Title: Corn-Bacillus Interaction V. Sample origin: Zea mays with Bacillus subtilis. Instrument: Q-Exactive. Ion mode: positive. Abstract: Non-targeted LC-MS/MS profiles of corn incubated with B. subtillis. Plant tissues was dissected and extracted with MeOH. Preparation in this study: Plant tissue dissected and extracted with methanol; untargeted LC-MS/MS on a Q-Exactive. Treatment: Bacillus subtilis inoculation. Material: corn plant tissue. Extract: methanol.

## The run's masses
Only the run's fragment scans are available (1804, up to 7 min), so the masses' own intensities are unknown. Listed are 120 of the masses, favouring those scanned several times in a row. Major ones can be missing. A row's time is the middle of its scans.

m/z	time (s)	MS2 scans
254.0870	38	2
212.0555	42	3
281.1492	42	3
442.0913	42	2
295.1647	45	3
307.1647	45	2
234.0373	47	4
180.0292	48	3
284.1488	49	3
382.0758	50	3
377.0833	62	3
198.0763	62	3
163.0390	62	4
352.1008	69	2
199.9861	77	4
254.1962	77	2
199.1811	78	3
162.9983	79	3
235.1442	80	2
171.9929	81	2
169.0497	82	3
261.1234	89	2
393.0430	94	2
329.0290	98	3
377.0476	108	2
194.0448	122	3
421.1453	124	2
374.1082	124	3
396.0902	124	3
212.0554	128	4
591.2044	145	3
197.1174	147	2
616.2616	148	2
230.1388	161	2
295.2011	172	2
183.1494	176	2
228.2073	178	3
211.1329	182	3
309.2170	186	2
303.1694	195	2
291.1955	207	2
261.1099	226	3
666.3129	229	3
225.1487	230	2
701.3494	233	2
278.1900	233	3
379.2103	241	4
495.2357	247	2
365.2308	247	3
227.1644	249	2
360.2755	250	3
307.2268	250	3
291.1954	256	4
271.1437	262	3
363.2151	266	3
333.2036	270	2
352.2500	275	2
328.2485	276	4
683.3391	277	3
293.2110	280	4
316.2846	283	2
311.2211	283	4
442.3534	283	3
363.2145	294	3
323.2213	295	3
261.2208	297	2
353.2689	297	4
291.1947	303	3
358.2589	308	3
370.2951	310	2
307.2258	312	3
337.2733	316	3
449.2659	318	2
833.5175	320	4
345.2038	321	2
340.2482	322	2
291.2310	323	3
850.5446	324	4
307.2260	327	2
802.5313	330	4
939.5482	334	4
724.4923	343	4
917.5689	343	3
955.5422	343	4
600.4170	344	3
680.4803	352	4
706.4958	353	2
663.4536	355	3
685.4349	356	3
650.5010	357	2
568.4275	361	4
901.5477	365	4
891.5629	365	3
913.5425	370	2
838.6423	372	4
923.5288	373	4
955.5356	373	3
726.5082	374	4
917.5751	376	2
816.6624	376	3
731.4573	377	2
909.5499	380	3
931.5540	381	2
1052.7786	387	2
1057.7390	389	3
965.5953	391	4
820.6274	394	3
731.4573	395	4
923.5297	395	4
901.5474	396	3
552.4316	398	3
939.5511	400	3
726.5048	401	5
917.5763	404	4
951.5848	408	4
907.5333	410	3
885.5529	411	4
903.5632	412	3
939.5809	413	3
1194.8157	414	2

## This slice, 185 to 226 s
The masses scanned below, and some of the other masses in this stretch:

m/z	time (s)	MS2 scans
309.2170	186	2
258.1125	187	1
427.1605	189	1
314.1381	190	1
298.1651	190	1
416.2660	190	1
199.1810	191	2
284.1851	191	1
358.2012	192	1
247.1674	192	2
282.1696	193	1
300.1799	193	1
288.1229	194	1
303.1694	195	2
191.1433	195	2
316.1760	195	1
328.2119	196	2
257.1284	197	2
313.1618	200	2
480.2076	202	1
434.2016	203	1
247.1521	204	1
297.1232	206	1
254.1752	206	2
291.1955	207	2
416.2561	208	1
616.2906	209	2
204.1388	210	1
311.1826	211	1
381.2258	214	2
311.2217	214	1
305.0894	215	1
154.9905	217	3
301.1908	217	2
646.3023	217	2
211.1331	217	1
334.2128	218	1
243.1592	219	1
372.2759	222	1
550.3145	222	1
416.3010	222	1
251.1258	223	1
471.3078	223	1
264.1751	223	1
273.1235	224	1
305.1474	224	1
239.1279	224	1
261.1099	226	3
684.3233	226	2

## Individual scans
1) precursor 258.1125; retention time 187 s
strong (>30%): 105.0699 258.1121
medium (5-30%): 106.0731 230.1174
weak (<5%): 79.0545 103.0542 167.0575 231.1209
Composition C15H16NO3+; not identified further. Confidence 0.94.
Peak formulas, by exact mass: m/z 105.0699 C8H9+; m/z 230.1174 C14H16NO2+ (CO lost); m/z 258.1121 C15H16NO3+ precursor

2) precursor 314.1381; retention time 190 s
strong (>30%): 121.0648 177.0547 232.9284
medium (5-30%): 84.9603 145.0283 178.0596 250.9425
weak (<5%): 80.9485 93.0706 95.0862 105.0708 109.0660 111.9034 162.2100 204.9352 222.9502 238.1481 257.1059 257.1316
Composition C18H20NO4+; not identified further. Confidence 1.00. Likely class: Phenols.
Peak formulas, by exact mass: m/z 121.0648 C8H9O+; m/z 145.0283 C9H5O2+; m/z 177.0547 C10H9O3+

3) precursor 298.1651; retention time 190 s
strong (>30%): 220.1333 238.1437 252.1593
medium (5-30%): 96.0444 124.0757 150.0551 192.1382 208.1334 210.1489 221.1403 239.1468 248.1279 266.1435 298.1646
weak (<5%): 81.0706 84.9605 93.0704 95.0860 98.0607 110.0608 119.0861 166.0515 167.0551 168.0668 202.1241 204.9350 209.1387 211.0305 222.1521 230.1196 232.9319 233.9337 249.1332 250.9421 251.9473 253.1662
Composition C15H24NO5+; not identified further. Confidence 0.96.
Peak formulas, by exact mass: m/z 96.0444 C5H6NO+; m/z 124.0757 C7H10NO+; m/z 150.0551 C8H8NO2+; m/z 192.1382 C12H18NO+; m/z 208.1334 C12H18NO2+ (C3H6O3 lost); m/z 210.1489 C12H20NO2+ (C3H4O3 lost); m/z 220.1333 C13H18NO2+ (C2H6O3 lost); m/z 238.1437 C13H20NO3+ (C2H4O2 lost); m/z 248.1279 C14H18NO3+; m/z 252.1593 C14H22NO3+ (CH2O2 lost); m/z 298.1646 C15H24NO5+ precursor

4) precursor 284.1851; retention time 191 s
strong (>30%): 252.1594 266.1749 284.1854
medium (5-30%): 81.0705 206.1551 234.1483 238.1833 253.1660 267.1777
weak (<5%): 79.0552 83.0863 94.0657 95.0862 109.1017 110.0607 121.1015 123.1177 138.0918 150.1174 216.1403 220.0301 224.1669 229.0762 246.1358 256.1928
Composition C15H26NO4+; not identified further. Confidence 1.00.
Peak formulas, by exact mass: m/z 81.0705 C6H9+; m/z 95.0862 C7H11+; m/z 109.1017 C8H13+; m/z 123.1177 C9H15+; m/z 206.1551 C13H20NO+ (C2H6O3 lost); m/z 234.1483 C14H20NO2+; m/z 252.1594 C14H22NO3+ (CH4O lost); m/z 266.1749 C15H24NO3+ (H2O lost); m/z 284.1854 C15H26NO4+ precursor

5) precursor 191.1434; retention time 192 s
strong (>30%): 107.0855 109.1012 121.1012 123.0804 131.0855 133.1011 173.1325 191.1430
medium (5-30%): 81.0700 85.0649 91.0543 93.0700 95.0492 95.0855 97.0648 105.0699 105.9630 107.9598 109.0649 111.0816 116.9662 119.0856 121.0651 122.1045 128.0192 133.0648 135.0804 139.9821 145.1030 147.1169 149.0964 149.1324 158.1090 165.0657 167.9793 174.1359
Composition C13H19O+; not identified further. Confidence 1.00.
Peak formulas, by exact mass: m/z 81.0700 C6H9+; m/z 85.0649 C5H9O+; m/z 91.0543 C7H7+; m/z 93.0700 C7H9+ (C6H10O lost); m/z 95.0492 C6H7O+ (C7H12 lost); m/z 95.0855 C7H11+ (C6H8O lost); m/z 97.0648 C6H9O+ (C7H10 lost); m/z 105.0699 C8H9+ (C5H10O lost); m/z 107.0855 C8H11+ (C5H8O lost); m/z 109.0649 C7H9O+ (C6H10 lost); m/z 109.1012 C8H13+ (C5H6O lost); m/z 119.0856 C9H11+ (C4H8O lost); m/z 121.0651 C8H9O+ (C5H10 lost); m/z 121.1012 C9H13+ (C4H6O lost); m/z 123.0804 C8H11O+ (C5H8 lost); m/z 131.0855 C10H11+ (C3H8O lost); m/z 133.0648 C9H9O+ (C4H10 lost); m/z 133.1011 C10H13+ (C3H6O lost); m/z 135.0804 C9H11O+ (C4H8 lost); m/z 147.1169 C11H15+ (C2H4O lost); m/z 149.0964 C10H13O+ (C3H6 lost); m/z 149.1324 C11H17+ (C2H2O lost); m/z 158.1090 C12H14+•; m/z 173.1325 C13H17+ (H2O lost); m/z 191.1430 C13H19O+ precursor

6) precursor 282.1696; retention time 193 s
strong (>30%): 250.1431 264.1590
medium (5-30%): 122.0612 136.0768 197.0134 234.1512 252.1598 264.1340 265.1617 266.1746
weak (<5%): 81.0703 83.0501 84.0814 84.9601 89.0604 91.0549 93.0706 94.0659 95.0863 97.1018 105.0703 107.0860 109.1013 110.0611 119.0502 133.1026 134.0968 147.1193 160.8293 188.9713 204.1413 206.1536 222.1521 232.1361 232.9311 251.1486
Composition C15H24NO4+; not identified further. Confidence 0.98.
Peak formulas, by exact mass: m/z 250.1431 C14H20NO3+ (CH4O lost); m/z 252.1598 C14H22NO3+ (CH2O lost); m/z 264.1590 C15H22NO3+ (H2O lost)

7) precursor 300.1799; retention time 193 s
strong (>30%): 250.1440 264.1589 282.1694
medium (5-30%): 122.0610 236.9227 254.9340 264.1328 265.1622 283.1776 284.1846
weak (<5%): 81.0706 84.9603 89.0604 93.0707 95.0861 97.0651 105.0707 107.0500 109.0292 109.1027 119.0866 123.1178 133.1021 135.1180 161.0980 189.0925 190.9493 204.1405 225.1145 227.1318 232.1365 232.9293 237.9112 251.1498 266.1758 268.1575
Best ion formula, uncertain: C15H26NO5+. Confidence 0.59.
Peak formulas, by exact mass: m/z 81.0706 C6H9+; m/z 95.0861 C7H11+; m/z 122.0610 C7H8NO+; m/z 133.1021 C10H13+; m/z 250.1440 C14H20NO3+; m/z 264.1589 C15H22NO3+ (2 H2O lost); m/z 282.1694 C15H24NO4+ (H2O lost); m/z 283.1776 C15H25NO4+•

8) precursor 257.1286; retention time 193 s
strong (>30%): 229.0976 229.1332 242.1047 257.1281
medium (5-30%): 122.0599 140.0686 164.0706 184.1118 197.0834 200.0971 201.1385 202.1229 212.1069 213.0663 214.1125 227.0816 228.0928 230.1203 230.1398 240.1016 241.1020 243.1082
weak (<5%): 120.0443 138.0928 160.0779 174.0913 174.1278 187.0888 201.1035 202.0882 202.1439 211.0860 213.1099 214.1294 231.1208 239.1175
Composition C15H17N2O2+; not identified further. Confidence 1.00.
Peak formulas, by exact mass: m/z 120.0443 C7H6NO+; m/z 122.0599 C7H8NO+; m/z 164.0706 C9H10NO2+ (C6H7N lost); m/z 174.0913 C11H12NO+ (C4H5NO lost); m/z 174.1278 C12H16N+ (C3HNO2 lost); m/z 184.1118 C13H14N+ (C2H3NO2 lost); m/z 197.0834 C13H11NO+•; m/z 201.1035 C12H13N2O+ (C3H4O lost); m/z 201.1385 C13H17N2+ (C2O2 lost); m/z 202.1229 C13H16NO+ (C2HNO lost); m/z 211.0860 C13H11N2O+ (C2H6O lost); m/z 212.1069 C14H14NO+ (CH3NO lost); m/z 213.0663 C12H9N2O2+ (C3H8 lost); m/z 227.0816 C13H11N2O2+ (C2H6 lost); m/z 229.0976 C13H13N2O2+ (C2H4 lost); m/z 229.1332 C14H17N2O+ (CO lost); m/z 239.1175 C15H15N2O+ (H2O lost); m/z 240.1016 C15H14NO2+ (NH3 lost); m/z 242.1047 C14H14N2O2+•; m/z 257.1281 C15H17N2O2+ precursor

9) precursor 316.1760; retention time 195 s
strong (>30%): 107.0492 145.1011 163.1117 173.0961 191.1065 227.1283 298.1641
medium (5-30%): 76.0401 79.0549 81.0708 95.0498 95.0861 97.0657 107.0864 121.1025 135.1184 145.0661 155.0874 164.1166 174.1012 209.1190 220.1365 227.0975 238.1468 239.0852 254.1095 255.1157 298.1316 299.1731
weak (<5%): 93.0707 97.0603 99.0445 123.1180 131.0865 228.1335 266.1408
Formula only (level 4): C15H25NO6, [M+H]+.
Peak formulas, by exact mass: m/z 76.0401 C2H6NO2+; m/z 79.0549 C6H7+; m/z 81.0708 C6H9+; m/z 93.0707 C7H9+; m/z 95.0498 C6H7O+; m/z 95.0861 C7H11+; m/z 97.0657 C6H9O+; m/z 99.0445 C5H7O2+; m/z 107.0492 C7H7O+; m/z 107.0864 C8H11+; m/z 131.0865 C10H11+; m/z 145.1011 C11H13+; m/z 163.1117 C11H15O+; m/z 173.0961 C12H13O+; m/z 191.1065 C12H15O2+; m/z 227.1283 C12H19O4+ (C3H7NO2 lost); m/z 298.1641 C15H24NO5+ (H2O lost); m/z 299.1731 C15H25NO5+•

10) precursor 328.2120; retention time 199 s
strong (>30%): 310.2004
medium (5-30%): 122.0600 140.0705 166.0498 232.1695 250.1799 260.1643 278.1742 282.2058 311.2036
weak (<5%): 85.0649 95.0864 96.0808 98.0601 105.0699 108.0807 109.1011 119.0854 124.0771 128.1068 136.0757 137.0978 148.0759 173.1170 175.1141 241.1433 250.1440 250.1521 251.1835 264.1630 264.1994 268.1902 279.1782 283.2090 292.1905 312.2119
Composition C17H30NO5+; not identified further. Confidence 0.99.
Peak formulas, by exact mass: m/z 85.0649 C5H9O+; m/z 122.0600 C7H8NO+; m/z 140.0705 C7H10NO2+; m/z 166.0498 C8H8NO3+; m/z 232.1695 C15H22NO+; m/z 250.1799 C15H24NO2+ (C2H6O3 lost); m/z 260.1643 C16H22NO2+; m/z 278.1742 C16H24NO3+; m/z 282.2058 C16H28NO3+ (CH2O2 lost); m/z 310.2004 C17H28NO4+ (H2O lost)

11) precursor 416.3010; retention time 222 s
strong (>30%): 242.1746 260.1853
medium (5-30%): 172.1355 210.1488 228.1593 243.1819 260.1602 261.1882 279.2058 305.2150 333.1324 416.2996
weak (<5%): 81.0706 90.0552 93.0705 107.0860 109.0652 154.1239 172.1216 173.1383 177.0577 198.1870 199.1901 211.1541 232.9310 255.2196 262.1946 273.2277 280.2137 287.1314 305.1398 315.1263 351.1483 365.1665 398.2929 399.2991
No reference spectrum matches. Formula candidates: C22H42NO6+ 0.85. Top candidate: [M+H]+ of C22H41NO6. If C22H42NO6+: assigned product ions: 260.1853 C13H26NO4+, 242.1746 C13H24NO3+, 228.1593 C12H22NO3+, 210.1488 C12H20NO2+, 81.0706 C6H9+.

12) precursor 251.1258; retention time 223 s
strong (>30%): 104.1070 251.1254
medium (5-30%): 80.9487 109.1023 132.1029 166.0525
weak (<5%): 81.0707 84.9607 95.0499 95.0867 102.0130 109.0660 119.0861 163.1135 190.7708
Composition C12H20NaO4+; not identified further. Another ion of the same compound would help confirm this.

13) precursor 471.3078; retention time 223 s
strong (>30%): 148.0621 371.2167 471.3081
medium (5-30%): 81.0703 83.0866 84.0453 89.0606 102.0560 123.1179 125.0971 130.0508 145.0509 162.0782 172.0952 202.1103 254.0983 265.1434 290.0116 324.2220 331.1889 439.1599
Best ion formula, uncertain: C24H43N2O7+. A better scan would help confirm this. Confidence 0.75.
Peak formulas, by exact mass: m/z 81.0703 C6H9+; m/z 84.0453 C4H6NO+; m/z 102.0560 C4H8NO2+; m/z 123.1179 C9H15+; m/z 125.0971 C8H13O+; m/z 130.0508 C5H8NO3+; m/z 148.0621 C8H8N2O+•; m/z 162.0782 C9H10N2O+•; m/z 202.1103 C12H14N2O+•; m/z 265.1434 C15H21O4+; m/z 371.2167 C18H31N2O6+; m/z 471.3081 C24H43N2O7+ precursor

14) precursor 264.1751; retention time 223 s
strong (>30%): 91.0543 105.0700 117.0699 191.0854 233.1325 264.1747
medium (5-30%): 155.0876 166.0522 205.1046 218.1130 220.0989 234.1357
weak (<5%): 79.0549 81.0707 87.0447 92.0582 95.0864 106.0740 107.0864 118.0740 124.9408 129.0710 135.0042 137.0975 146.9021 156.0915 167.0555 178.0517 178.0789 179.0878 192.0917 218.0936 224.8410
Composition C19H22N+; not identified further. A better scan would help confirm this. Confidence 0.97.
Peak formulas, by exact mass: m/z 91.0543 C7H7+; m/z 105.0700 C8H9+; m/z 117.0699 C9H9+; m/z 191.0854 C15H11+ (C4H11N lost); m/z 233.1325 C18H17+ (CH5N lost); m/z 264.1747 C19H22N+ precursor

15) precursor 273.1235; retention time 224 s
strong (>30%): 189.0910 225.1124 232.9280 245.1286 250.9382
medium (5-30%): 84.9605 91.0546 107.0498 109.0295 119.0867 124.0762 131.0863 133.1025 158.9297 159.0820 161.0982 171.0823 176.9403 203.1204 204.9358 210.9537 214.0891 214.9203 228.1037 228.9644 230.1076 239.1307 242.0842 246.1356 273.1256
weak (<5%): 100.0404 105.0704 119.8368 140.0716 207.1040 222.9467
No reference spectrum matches. No formula scored well. Mass differences fit CO to 245.1286. Low-mass fragments fit 131.0863 C10H11+, 124.0762 C7H10NO+, 107.0498 C7H7O+, 91.0546 C7H7+.

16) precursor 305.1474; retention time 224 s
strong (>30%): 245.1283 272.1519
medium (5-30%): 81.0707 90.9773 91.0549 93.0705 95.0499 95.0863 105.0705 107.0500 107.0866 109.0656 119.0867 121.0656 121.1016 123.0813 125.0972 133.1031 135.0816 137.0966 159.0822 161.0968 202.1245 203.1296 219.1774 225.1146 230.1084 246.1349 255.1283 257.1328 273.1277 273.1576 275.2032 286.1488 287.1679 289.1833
Best ion formula, uncertain: C16H21N2O4+. This spectrum alone may not be enough to confirm it.

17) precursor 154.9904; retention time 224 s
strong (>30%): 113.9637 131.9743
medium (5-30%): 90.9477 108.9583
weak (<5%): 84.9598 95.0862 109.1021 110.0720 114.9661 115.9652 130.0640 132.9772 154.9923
Reads as inorganic or metal-containing ion. Confidence 0.80.

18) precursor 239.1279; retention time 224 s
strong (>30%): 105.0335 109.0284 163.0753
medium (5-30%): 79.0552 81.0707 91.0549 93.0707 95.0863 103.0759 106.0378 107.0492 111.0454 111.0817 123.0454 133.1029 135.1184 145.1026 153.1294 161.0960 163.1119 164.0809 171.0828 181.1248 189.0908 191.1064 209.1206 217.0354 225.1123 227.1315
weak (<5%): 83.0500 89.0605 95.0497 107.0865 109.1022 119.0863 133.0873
C13H19O4+; most likely C13H18O4 as [M+H]+. No structure assigned. Confidence 0.88.
Candidates for C13H18O4 [M+H]+, with the chance of each: 1-(2-hydroxypropoxy)propan-2-yl benzoate, CC(O)COCC(C)OC(=O)c1ccccc1 (0.08); 3-(3-hydroxypropoxy)propyl benzoate, O=C(OCCCOCCCO)c1ccccc1 (0.04); other (0.88)
Peak formulas, by exact mass: m/z 79.0552 C6H7+; m/z 81.0707 C6H9+; m/z 83.0500 C5H7O+; m/z 89.0605 C4H9O2+; m/z 91.0549 C7H7+; m/z 93.0707 C7H9+; m/z 95.0497 C6H7O+; m/z 95.0863 C7H11+; m/z 103.0759 C5H11O2+; m/z 105.0335 C7H5O+; m/z 107.0492 C7H7O+; m/z 107.0865 C8H11+; m/z 109.0284 C6H5O2+; m/z 109.1022 C8H13+; m/z 161.0960 C11H13O+ (C2H6O3 lost); m/z 163.0753 C10H11O2+ (C3H8O2 lost); m/z 163.1119 C11H15O+ (C2H4O3 lost); m/z 189.0908 C12H13O2+; m/z 191.1064 C12H15O2+ (CH4O2 lost); m/z 225.1123 C12H17O4+ (CH2 lost)

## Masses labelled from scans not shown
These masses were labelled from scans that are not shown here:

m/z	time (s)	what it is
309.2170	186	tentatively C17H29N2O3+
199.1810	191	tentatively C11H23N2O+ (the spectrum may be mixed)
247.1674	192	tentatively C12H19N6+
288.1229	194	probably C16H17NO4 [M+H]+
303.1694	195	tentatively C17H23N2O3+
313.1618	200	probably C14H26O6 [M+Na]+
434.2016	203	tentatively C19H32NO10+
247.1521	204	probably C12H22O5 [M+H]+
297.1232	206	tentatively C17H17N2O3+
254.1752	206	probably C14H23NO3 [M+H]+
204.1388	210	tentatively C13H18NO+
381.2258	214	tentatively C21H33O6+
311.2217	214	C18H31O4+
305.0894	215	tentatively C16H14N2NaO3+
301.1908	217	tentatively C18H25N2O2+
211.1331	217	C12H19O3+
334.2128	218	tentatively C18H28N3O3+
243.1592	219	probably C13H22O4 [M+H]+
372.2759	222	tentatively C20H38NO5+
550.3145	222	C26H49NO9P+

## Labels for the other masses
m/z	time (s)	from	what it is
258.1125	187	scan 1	C15H16NO3+
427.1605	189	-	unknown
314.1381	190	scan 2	C18H20NO4+
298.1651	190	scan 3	C15H24NO5+
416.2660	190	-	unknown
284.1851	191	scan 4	C15H26NO4+
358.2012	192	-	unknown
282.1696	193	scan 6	C15H24NO4+
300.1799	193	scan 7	tentatively C15H26NO5+
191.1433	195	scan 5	C13H19O+
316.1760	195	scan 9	probably C15H25NO6 [M+H]+
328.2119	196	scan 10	C17H30NO5+
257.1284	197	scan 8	C15H17N2O2+
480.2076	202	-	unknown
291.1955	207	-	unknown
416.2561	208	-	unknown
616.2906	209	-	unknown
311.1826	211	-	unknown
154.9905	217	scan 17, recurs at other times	probably an inorganic or metal-containing ion (perhaps background, or a peak's tail)
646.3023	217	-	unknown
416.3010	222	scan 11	unknown
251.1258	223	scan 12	probably C12H20NaO4+
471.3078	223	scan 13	tentatively C24H43N2O7+
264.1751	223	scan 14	probably C19H22N+
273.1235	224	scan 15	unknown
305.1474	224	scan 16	tentatively C16H21N2O4+
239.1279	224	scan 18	probably C13H18O4 [M+H]+
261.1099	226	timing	probably [M+Na]+ of the molecule that gives 239.1279 (C13H18O4)
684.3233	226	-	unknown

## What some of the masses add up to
- At 224 s, 2 masses probably come from one molecule, C13H18O4: 239.1279 [M+H]+ and 261.1099 [M+Na]+.